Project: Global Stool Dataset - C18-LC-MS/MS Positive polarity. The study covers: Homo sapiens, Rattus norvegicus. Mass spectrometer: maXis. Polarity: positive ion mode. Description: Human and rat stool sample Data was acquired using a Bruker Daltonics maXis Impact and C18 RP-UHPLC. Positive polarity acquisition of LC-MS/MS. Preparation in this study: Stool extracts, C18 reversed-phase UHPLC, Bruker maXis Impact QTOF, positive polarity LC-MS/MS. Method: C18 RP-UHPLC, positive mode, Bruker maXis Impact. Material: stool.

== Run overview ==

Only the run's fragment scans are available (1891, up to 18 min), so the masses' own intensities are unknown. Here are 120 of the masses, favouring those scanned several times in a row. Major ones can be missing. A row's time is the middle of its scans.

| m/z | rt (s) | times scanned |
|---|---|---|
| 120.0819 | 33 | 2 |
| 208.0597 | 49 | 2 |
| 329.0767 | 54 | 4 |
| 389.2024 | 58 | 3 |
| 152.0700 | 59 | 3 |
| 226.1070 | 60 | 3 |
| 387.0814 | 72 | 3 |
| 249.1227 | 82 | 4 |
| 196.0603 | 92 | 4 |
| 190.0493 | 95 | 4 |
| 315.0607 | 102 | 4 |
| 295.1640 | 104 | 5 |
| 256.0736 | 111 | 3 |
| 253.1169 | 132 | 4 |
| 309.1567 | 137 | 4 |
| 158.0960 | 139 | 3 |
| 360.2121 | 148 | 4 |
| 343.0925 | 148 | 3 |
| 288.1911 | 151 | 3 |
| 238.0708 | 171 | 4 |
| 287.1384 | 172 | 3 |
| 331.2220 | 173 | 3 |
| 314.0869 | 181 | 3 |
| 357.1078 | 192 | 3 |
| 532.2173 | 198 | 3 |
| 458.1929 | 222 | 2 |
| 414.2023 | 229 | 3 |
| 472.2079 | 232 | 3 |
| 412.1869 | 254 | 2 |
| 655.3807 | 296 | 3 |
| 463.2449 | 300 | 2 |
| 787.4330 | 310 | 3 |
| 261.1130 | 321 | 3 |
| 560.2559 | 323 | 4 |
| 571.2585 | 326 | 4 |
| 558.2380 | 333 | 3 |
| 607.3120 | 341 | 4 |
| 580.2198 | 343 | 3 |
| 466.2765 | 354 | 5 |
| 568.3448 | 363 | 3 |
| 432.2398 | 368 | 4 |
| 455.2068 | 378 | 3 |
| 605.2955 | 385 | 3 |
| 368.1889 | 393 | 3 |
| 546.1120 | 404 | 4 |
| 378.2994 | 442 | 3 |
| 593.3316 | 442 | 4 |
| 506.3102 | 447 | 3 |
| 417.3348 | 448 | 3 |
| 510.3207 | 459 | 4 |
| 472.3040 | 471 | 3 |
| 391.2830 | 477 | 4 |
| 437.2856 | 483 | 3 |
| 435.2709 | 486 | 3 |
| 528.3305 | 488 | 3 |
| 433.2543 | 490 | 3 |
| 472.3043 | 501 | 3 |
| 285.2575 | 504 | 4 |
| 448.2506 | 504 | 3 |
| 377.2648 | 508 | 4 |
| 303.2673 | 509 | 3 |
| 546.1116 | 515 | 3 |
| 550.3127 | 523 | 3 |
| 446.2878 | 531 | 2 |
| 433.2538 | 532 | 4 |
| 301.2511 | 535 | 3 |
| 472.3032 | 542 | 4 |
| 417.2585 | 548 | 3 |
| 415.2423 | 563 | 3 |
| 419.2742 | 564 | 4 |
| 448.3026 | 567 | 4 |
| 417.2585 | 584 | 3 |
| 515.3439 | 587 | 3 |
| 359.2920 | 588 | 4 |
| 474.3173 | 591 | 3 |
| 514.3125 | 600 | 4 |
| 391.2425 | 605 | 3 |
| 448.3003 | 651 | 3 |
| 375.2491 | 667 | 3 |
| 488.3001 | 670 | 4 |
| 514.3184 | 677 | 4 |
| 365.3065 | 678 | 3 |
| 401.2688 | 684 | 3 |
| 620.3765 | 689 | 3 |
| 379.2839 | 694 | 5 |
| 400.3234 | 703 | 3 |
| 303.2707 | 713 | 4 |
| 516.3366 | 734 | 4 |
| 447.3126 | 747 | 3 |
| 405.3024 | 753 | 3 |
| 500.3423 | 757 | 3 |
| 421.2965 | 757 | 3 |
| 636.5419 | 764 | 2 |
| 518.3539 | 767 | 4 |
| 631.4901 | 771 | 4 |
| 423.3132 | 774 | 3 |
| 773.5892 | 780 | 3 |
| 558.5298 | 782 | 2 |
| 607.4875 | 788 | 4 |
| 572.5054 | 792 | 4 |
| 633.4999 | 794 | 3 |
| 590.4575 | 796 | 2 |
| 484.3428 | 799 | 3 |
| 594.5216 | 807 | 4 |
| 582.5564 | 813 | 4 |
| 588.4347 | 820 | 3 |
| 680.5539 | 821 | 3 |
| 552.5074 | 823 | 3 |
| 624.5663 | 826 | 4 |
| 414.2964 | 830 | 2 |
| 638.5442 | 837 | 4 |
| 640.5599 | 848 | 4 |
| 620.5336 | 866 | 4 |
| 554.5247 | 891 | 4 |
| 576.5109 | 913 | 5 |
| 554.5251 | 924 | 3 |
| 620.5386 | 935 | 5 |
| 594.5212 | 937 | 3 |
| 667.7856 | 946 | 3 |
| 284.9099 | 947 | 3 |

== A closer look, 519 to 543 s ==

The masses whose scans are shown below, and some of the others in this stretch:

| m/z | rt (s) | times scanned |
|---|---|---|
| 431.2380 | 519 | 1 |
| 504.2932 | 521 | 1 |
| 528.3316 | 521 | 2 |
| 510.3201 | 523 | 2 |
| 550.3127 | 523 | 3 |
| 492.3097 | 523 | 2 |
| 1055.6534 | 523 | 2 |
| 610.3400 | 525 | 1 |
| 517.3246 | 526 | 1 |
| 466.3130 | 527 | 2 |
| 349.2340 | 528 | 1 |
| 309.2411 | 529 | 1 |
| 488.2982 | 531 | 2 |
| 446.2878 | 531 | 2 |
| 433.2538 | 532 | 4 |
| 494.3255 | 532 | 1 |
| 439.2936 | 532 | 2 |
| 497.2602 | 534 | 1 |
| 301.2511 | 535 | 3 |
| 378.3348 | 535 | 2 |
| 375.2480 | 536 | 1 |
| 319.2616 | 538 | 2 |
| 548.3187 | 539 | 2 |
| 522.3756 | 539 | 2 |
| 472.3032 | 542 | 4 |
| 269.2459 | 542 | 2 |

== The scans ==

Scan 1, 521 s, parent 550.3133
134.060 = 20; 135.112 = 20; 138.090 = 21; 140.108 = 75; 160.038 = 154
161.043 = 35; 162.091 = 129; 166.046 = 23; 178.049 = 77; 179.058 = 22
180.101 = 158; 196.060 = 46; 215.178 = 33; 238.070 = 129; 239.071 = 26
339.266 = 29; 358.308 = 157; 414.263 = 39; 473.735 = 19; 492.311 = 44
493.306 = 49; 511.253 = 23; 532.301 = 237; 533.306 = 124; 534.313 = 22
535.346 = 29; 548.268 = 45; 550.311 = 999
C31H45NNaO6+; most likely C31H45NO6 as [M+Na]+. No structure assigned. Likely class: Steroids and steroid derivatives. This scan alone may not settle the call.
Structure candidates for C31H45NO6 [M+Na]+, most likely first: CC(CCC(=O)Nc1ccc(O)c(C(=O)O)c1)C1CCC2C3CCC4CC(O)CCC4(C)C3CC(O)C12C (in silico), p=13%; CC(CCC(=O)Nc1ccc(O)c(C(=O)O)c1)C1CCC2C3C(O)CC4CC(O)CCC4(C)C3CCC12C, p=4%; other, p=83%
Peak formulas, by exact mass: 550.311 = C31H45NNaO6+ precursor; 533.306 = C31H44NNaO5+•; 532.301 = C31H43NNaO5+ (loss of H2O); 492.311 = C31H42NO4+; 414.263 = C25H36NO4+ (loss of C6H9NaO2); 238.070 = C11H12NO5+; 196.060 = C9H10NO4+; 180.101 = C10H14NO2+; 178.049 = C9H8NO3+; 166.046 = C6H9NNaO3+; 162.091 = C10H12NO+; 160.038 = C9H6NO2+; 138.090 = C8H12NO+; 134.060 = C8H8NO+

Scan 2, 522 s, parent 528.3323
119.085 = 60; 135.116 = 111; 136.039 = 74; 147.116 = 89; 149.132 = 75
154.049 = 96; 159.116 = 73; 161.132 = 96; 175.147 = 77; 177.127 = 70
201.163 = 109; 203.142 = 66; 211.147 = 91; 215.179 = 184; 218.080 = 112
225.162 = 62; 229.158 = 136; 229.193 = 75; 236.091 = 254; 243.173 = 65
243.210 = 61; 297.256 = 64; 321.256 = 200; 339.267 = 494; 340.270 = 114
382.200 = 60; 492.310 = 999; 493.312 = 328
Appears at about the same time as scan 1, and the two masses fit one molecule, C31H45NO6, as [M+Na]+ there and [M+H]+ here. That would make the ion C31H46NO6+.
Structure candidates for C31H45NO6 [M+H]+, most likely first: CC(CCC(=O)Nc1ccc(O)c(C(=O)O)c1)C1CCC2C3CCC4CC(O)CCC4(C)C3CC(O)C12C (in silico), p=18%; CC(CCC(=O)Nc1ccc(O)c(C(=O)O)c1)C1CCC2C3C(O)CC4CC(O)CCC4(C)C3CCC12C, p=6%; other, p=76%
Peak formulas, by exact mass: 492.310 = C31H42NO4+ (loss of 2 H2O); 382.200 = C23H28NO4+ (loss of C8H18O2); 339.267 = C24H35O+ (loss of C7H11NO5); 321.256 = C24H33+; 297.256 = C22H33+; 243.210 = C18H27+; 243.173 = C17H23O+; 236.091 = C12H14NO4+; 229.193 = C17H25+; 229.158 = C16H21O+; 225.162 = C17H21+; 218.080 = C12H12NO3+; 215.179 = C16H23+; 211.147 = C16H19+; 203.142 = C14H19O+; 201.163 = C15H21+; 177.127 = C12H17O+; 175.147 = C13H19+; 161.132 = C12H17+; 159.116 = C12H15+; 154.049 = C7H8NO3+; 149.132 = C11H17+; 147.116 = C11H15+; 136.039 = C7H6NO2+; 135.116 = C10H15+; 119.085 = C9H11+

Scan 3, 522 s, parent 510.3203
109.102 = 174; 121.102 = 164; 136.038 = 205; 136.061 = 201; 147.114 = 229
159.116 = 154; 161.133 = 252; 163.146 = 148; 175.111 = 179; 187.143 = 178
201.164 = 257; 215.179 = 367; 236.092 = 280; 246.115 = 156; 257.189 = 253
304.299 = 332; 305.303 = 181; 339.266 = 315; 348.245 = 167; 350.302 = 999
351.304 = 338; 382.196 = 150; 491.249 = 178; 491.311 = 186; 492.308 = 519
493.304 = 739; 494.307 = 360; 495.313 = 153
Ion formula probably C31H44NO5+. This scan alone may not settle the call.

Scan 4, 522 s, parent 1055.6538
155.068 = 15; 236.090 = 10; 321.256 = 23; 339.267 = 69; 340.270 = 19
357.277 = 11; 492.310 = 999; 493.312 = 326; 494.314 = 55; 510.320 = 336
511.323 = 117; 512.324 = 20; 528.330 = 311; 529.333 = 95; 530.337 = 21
Elutes with scan 1, and together they fit one molecule, C31H45NO6, as [M+Na]+ there and [2M+H]+ here. So this ion is probably C62H91N2O12+.
Peak formulas, by exact mass: 510.320 = C31H44NO5+; 492.310 = C31H42NO4+; 339.267 = C24H35O+

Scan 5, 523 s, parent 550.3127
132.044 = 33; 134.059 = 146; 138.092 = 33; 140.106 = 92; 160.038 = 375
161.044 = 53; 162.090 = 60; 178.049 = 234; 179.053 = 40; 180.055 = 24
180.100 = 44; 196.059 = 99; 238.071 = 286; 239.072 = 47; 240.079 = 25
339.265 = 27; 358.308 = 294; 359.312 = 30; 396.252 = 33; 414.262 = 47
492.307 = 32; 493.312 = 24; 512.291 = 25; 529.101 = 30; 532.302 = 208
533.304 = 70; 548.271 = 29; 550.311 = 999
C31H45NNaO6+; most likely C31H45NO6 as [M+Na]+. No structure assigned. Likely class: Steroids and steroid derivatives. This scan alone may not settle the call.
Structure candidates for C31H45NO6 [M+Na]+, most likely first: CC(CCC(=O)Nc1ccc(O)c(C(=O)O)c1)C1CCC2C3CCC4CC(O)CCC4(C)C3CC(O)C12C (in silico), p=12%; CC(CCC(=O)Nc1ccc(O)c(C(=O)O)c1)C1CCC2C3C(O)CC4CC(O)CCC4(C)C3CCC12C, p=4%; other, p=84%
Peak formulas, by exact mass: 550.311 = C31H45NNaO6+ precursor; 532.302 = C31H43NNaO5+ (loss of H2O); 240.079 = C18H10N+; 238.071 = C11H12NO5+; 196.059 = C9H10NO4+; 180.100 = C10H14NO2+; 178.049 = C9H8NO3+; 162.090 = C10H12NO+; 160.038 = C9H6NO2+; 140.106 = C8H14NO+; 138.092 = C8H12NO+; 134.059 = C8H8NO+; 132.044 = C8H6NO+

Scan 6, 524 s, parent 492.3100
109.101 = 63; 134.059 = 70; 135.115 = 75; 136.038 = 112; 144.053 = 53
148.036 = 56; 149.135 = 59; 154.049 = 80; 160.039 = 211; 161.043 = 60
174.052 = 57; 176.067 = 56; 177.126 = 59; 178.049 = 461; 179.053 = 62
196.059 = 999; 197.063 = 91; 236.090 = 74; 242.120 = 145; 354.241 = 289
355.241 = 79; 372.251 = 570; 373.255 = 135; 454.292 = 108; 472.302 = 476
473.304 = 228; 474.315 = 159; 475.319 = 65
Elutes with scan 1, and together they fit one molecule, C31H45NO6, as [M+Na]+ there and [M+H-2H2O]+ here. So this ion is probably C31H42NO4+.
Structure candidates for C31H45NO6 [M+H-2H2O]+, most likely first: CC(CCC(=O)Nc1ccc(O)c(C(=O)O)c1)C1CCC2C3CCC4CC(O)CCC4(C)C3CC(O)C12C (in silico), p=7%; CC(CCC(=O)Nc1ccc(O)c(C(=O)O)c1)C1CCC2C3C(O)CC4CC(O)CCC4(C)C3CCC12C, p=3%; other, p=90%
Peak formulas, by exact mass: 454.292 = C28H40NO4+ (loss of C3H2); 372.251 = C23H34NO3+ (loss of C8H8O); 355.241 = C27H31+ (loss of C4H11NO4); 354.241 = C23H32NO2+ (loss of C8H10O2); 236.090 = C12H14NO4+; 196.059 = C9H10NO4+; 178.049 = C9H8NO3+; 177.126 = C12H17O+; 160.039 = C9H6NO2+; 154.049 = C7H8NO3+; 136.038 = C7H6NO2+; 134.059 = C8H8NO+; 109.101 = C8H13+

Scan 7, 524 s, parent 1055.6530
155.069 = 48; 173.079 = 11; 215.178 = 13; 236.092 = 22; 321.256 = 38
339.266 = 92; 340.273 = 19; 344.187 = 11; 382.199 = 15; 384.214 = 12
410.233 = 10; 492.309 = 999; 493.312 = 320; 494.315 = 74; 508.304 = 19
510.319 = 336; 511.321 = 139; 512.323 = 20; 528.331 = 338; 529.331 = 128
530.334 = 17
Comes out with scan 1, and together they fit one molecule, C31H45NO6, as [M+Na]+ there and [2M+H]+ here. So this ion is probably C62H91N2O12+.
Peak formulas, by exact mass: 510.319 = C31H44NO5+; 492.309 = C31H42NO4+; 339.266 = C24H35O+; 155.069 = C8H11O3+

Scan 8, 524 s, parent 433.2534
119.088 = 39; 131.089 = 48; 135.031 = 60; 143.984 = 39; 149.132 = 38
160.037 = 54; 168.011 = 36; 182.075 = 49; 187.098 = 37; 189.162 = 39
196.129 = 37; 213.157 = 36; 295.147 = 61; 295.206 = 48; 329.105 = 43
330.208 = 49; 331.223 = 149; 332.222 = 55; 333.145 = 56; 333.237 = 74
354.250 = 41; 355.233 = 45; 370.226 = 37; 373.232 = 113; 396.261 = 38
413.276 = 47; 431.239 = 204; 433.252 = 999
Neutral losses: C2H4O2 to 373.232. By mass alone: 149.132 C11H17+.

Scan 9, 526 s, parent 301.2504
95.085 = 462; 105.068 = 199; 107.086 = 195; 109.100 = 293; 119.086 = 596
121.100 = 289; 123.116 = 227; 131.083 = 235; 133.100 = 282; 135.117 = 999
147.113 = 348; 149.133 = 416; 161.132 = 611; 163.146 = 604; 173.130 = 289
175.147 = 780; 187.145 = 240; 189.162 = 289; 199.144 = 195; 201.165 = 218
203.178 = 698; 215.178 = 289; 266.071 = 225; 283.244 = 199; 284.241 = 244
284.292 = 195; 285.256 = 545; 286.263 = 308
Ion formula probably C21H33O+. This scan alone may not settle the call.
Peak formulas, by exact mass: 215.178 = C16H23+ (loss of C5H10O); 203.178 = C15H23+ (loss of C6H10O); 189.162 = C14H21+ (loss of C7H12O); 175.147 = C13H19+ (loss of C8H14O); 161.132 = C12H17+ (loss of C9H16O); 149.133 = C11H17+ (loss of C10H16O); 135.117 = C10H15+ (loss of C11H18O); 133.100 = C10H13+ (loss of C11H20O); 123.116 = C9H15+ (loss of C12H18O); 121.100 = C9H13+ (loss of C12H20O); 119.086 = C9H11+ (loss of C12H22O); 109.100 = C8H13+ (loss of C13H20O); 107.086 = C8H11+ (loss of C13H22O); 95.085 = C7H11+

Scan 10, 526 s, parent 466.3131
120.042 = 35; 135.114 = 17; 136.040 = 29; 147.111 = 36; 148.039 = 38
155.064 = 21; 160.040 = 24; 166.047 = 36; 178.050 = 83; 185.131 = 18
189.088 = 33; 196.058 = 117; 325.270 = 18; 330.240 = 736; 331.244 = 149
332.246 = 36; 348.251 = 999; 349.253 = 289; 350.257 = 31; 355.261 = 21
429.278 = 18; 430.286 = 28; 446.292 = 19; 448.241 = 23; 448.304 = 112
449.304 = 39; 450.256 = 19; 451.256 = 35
C26H44NO6+; most likely C26H43NO6 as [M+H]+. No structure assigned. Likely class: Benzene and substituted derivatives.
Peak formulas, by exact mass: 448.304 = C26H42NO5+ (loss of H2O); 348.251 = C21H34NO3+ (loss of C5H10O3); 330.240 = C21H32NO2+ (loss of C5H12O4); 178.050 = C9H8NO3+

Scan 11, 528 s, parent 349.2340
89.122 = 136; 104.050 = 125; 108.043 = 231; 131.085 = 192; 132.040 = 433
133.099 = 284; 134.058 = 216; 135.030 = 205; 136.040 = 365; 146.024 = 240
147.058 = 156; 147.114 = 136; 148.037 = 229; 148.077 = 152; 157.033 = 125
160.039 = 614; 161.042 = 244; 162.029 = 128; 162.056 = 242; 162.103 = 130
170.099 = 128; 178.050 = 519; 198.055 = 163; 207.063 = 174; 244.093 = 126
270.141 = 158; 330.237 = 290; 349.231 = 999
By mass alone: 131.085 C10H11+, 104.050 C7H6N+.

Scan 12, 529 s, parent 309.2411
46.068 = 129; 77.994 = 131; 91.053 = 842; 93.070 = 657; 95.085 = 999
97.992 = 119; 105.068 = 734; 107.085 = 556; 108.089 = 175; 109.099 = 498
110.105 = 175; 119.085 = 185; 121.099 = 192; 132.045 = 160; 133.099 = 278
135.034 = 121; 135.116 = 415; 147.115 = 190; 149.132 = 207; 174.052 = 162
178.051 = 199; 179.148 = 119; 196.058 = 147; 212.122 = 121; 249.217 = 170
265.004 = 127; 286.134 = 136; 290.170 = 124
The ion is C19H33O3+. Much of the strong signal is not assigned to this ion.

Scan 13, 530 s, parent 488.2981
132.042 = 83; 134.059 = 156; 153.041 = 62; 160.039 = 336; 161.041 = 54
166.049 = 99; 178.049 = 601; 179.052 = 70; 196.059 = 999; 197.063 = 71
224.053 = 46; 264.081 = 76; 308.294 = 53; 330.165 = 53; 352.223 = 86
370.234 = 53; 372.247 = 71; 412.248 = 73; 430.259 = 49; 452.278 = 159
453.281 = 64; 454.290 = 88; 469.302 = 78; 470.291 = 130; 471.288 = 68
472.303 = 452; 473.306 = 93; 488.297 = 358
Elutes with scan 10, and the two masses fit one molecule, C26H43NO6, as [M+H]+ there and [M+Na]+ here. So this ion is probably C26H43NNaO6+.
Peak formulas, by exact mass: 488.297 = C26H43NNaO6+ precursor; 352.223 = C21H31NNaO2+ (loss of C5H12O4); 330.165 = C17H25NNaO4+ (loss of C9H18O2); 308.294 = C20H38NO+ (loss of C6H5NaO5); 264.081 = C11H15NNaO5+; 224.053 = C8H11NNaO5+; 196.059 = C9H10NO4+; 178.049 = C9H8NO3+; 166.049 = C8H8NO3+; 160.039 = C9H6NO2+; 134.059 = C8H8NO+; 132.042 = C6H7NNaO+

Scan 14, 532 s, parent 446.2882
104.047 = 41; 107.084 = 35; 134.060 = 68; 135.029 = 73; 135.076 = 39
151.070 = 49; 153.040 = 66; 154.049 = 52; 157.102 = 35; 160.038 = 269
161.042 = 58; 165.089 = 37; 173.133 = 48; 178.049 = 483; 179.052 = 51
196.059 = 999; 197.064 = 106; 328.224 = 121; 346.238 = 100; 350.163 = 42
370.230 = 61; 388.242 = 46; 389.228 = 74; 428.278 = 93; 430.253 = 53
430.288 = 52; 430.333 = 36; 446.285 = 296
Ion formula probably C26H40NO5+.
Peak formulas, by exact mass: 446.285 = C26H40NO5+ precursor; 428.278 = C26H38NO4+ (loss of H2O); 389.228 = C23H33O5+ (loss of C3H7N); 346.238 = C21H32NO3+ (loss of C5H8O2); 196.059 = C9H10NO4+; 178.049 = C9H8NO3+; 173.133 = C13H17+; 160.038 = C9H6NO2+; 154.049 = C7H8NO3+; 135.029 = C4H7O5+; 134.060 = C8H8NO+

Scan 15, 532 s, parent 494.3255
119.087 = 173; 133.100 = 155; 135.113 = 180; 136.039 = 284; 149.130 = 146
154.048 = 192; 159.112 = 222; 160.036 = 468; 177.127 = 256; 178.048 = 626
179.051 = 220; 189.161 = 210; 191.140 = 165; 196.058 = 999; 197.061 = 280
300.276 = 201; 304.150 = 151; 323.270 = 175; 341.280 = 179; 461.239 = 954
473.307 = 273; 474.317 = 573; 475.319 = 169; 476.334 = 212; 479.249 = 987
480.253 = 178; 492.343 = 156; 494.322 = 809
Neutral losses: HF to 474.317. By mass alone: 133.100 C10H13+.

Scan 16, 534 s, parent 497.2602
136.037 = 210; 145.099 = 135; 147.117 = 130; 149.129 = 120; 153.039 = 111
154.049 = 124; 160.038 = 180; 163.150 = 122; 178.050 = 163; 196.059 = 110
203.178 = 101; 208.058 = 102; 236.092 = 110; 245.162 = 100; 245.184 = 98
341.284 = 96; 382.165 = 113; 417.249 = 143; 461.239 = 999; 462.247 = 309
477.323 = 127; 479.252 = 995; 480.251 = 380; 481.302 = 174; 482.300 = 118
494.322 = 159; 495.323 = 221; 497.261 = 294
Neutral losses: 2 H2O to 461.239. By mass alone: 147.117 C11H15+.

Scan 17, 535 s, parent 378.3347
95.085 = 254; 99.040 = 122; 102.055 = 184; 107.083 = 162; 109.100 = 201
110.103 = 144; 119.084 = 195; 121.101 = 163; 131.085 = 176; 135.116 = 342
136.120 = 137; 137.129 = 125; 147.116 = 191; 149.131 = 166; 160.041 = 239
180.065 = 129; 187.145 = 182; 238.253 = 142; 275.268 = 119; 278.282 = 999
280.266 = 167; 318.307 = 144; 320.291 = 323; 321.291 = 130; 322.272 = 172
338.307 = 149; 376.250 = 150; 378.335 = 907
Ion formula probably C24H44NO2+.

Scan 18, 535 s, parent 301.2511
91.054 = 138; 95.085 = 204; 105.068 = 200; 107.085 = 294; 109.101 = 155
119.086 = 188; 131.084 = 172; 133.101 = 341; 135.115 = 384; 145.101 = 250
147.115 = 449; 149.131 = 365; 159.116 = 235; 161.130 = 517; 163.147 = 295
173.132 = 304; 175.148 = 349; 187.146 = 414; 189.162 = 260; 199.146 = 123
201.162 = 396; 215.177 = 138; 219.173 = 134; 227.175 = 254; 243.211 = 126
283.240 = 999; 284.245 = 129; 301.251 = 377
The ion is C21H33O+. Likely class: Steroids and steroid derivatives.
Peak formulas, by exact mass: 301.251 = C21H33O+ precursor; 283.240 = C21H31+ (loss of H2O); 243.211 = C18H27+ (loss of C3H6O); 219.173 = C15H23O+ (loss of C6H10); 215.177 = C16H23+ (loss of C5H10O); 201.162 = C15H21+ (loss of C6H12O); 199.146 = C15H19+ (loss of C6H14O); 189.162 = C14H21+ (loss of C7H12O); 175.148 = C13H19+ (loss of C8H14O); 173.132 = C13H17+ (loss of C8H16O); 163.147 = C12H19+ (loss of C9H14O); 159.116 = C12H15+ (loss of C9H18O); 149.131 = C11H17+ (loss of C10H16O); 145.101 = C11H13+ (loss of C10H20O); 135.115 = C10H15+ (loss of C11H18O); 133.101 = C10H13+ (loss of C11H20O); 119.086 = C9H11+ (loss of C12H22O); 109.101 = C8H13+ (loss of C13H20O); 107.085 = C8H11+ (loss of C13H22O); 95.085 = C7H11+; 91.054 = C7H7+

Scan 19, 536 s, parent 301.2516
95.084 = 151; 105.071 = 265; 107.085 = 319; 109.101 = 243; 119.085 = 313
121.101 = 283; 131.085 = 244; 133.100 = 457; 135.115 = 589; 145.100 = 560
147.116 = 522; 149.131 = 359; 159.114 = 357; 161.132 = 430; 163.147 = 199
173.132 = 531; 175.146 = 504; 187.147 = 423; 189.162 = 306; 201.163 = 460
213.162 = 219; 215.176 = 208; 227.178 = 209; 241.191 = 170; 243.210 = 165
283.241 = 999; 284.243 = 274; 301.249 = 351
The ion is C21H33O+. Likely class: Steroids and steroid derivatives.
Peak formulas, by exact mass: 301.249 = C21H33O+ precursor; 283.241 = C21H31+ (loss of H2O); 243.210 = C18H27+ (loss of C3H6O); 227.178 = C17H23+ (loss of C4H10O); 213.162 = C16H21+ (loss of C5H12O); 201.163 = C15H21+ (loss of C6H12O); 189.162 = C14H21+ (loss of C7H12O); 187.147 = C14H19+ (loss of C7H14O); 173.132 = C13H17+ (loss of C8H16O); 163.147 = C12H19+ (loss of C9H14O); 161.132 = C12H17+ (loss of C9H16O); 149.131 = C11H17+ (loss of C10H16O); 147.116 = C11H15+ (loss of C10H18O); 145.100 = C11H13+ (loss of C10H20O); 133.100 = C10H13+ (loss of C11H20O); 131.085 = C10H11+ (loss of C11H22O); 121.101 = C9H13+ (loss of C12H20O); 119.085 = C9H11+ (loss of C12H22O); 109.101 = C8H13+ (loss of C13H20O); 107.085 = C8H11+ (loss of C13H22O)

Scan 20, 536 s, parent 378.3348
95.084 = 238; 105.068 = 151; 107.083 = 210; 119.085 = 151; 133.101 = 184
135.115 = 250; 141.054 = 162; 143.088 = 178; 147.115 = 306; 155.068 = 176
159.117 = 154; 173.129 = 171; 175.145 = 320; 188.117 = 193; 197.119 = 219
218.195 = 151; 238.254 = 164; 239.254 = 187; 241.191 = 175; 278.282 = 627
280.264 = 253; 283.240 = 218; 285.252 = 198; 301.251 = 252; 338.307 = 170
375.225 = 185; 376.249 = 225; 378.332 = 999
By mass alone: 133.101 C10H13+, 119.085 C9H11+.

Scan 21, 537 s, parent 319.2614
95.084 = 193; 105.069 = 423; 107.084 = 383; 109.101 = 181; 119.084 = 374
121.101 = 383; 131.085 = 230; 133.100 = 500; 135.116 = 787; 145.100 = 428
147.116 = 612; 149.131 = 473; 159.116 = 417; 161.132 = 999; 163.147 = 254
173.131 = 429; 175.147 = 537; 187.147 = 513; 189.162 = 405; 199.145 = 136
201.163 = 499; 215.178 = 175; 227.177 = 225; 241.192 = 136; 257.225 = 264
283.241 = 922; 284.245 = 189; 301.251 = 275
Tentatively 3alpha-hydroxy-5alpha-pregnan-20-one, CC(=O)C1CCC2C3CCC4CC(O)CCC4(C)C3CCC12C or a related isomer (C21H34O2, [M+H]+). Likely class: Steroids and steroid derivatives.
Structure candidates for C21H34O2 [M+H]+, most likely first: 3alpha-hydroxy-5alpha-pregnan-20-one, CC(=O)C1CCC2C3CCC4CC(O)CCC4(C)C3CCC12C, p=32%; CC(=O)C1CCC2C3CCC4CC(C)(O)CCC4C3CCC12C, p=6%; CC(=O)C1CCC2C3CCC4(C)CC(O)CCC4C3CCC12C, p=4%; CC=C1CCC2C3CCC4CC(O)CCC4(C)C3C(O)CC12C, p=3%; other, p=55%
Peak formulas, by exact mass: 301.251 = C21H33O+ (loss of H2O); 283.241 = C21H31+ (loss of 2 H2O); 257.225 = C19H29+ (loss of C2H6O2); 215.178 = C16H23+ (loss of C5H12O2); 201.163 = C15H21+ (loss of C6H14O2); 189.162 = C14H21+ (loss of C7H14O2); 187.147 = C14H19+ (loss of C7H16O2); 175.147 = C13H19+ (loss of C8H16O2); 173.131 = C13H17+ (loss of C8H18O2); 163.147 = C12H19+ (loss of C9H16O2); 161.132 = C12H17+ (loss of C9H18O2); 159.116 = C12H15+ (loss of C9H20O2); 149.131 = C11H17+ (loss of C10H18O2); 147.116 = C11H15+ (loss of C10H20O2); 145.100 = C11H13+ (loss of C10H22O2); 135.116 = C10H15+ (loss of C11H20O2); 133.100 = C10H13+ (loss of C11H22O2); 131.085 = C10H11+ (loss of C11H24O2); 121.101 = C9H13+ (loss of C12H22O2); 119.084 = C9H11+; 109.101 = C8H13+; 107.084 = C8H11+; 105.069 = C8H9+; 95.084 = C7H11+

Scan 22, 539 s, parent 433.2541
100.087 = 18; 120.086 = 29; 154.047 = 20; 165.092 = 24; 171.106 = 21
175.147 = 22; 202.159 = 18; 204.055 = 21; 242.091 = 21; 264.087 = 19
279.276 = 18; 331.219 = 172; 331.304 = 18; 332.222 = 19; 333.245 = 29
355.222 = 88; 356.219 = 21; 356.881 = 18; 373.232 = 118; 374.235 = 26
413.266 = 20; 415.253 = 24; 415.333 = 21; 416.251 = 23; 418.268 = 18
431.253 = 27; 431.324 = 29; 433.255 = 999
Ion formula probably C23H38NaO6+.

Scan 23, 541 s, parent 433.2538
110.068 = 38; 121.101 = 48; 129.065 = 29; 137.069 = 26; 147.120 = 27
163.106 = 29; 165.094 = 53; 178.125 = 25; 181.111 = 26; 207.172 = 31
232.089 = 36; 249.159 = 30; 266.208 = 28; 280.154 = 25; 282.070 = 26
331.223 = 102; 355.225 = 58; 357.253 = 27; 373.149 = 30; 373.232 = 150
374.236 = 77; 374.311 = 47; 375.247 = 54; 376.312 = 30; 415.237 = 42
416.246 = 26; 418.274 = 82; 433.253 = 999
Ion formula probably C23H38NaO6+.

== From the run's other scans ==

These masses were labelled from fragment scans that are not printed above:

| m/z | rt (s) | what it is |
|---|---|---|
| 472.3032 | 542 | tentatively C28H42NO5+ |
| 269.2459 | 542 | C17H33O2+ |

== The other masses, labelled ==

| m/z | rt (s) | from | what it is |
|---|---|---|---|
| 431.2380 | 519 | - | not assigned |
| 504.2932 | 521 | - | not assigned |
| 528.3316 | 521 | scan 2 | probably C31H45NO6 [M+H]+ |
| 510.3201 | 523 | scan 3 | tentatively C31H44NO5+ |
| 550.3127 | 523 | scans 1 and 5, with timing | probably [M+Na]+ of the molecule that gives 528.3316 (C31H45NO6) |
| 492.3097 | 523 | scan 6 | tentatively C31H42NO4+ |
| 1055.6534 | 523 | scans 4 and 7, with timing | probably [2M+H]+ of the molecule that gives 528.3316 (C31H45NO6) |
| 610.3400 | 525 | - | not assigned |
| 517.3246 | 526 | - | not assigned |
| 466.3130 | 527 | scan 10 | probably C26H43NO6 [M+H]+ |
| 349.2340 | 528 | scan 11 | not assigned |
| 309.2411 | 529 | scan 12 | probably C19H33O3+ (the spectrum may be mixed) |
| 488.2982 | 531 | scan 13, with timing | probably [M+Na]+ of the molecule that gives 466.3130 (C26H43NO6) |
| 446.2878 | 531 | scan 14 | tentatively C26H40NO5+ |
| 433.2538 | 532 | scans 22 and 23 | tentatively C23H38NaO6+ |
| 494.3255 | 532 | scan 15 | not assigned |
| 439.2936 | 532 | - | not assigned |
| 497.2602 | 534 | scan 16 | not assigned |
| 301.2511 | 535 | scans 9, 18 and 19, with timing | probably [M+H-H2O]+ of the molecule that gives 319.2616 (tentatively 3alpha-hydroxy-5alpha-pregnan-20-one or an isomer) |
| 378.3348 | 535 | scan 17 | tentatively C24H44NO2+ |
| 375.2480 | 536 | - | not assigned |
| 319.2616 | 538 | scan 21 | tentatively 3alpha-hydroxy-5alpha-pregnan-20-one or an isomer, C21H34O2 [M+H]+ |
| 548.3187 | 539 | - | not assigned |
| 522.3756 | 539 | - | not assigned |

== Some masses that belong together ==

- At 521 s, 3 masses probably come from one molecule, C31H45NO6: 528.3316 [M+H]+, 550.3127 [M+Na]+ and 1055.6534 [2M+H]+.
- At 527 s, 2 masses probably come from one molecule, C26H43NO6: 466.3130 [M+H]+ and 488.2982 [M+Na]+.
- At 538 s, 2 masses probably come from one molecule, tentatively 3alpha-hydroxy-5alpha-pregnan-20-one or an isomer (C21H34O2): 319.2616 [M+H]+ and 301.2511 [M+H-H2O]+.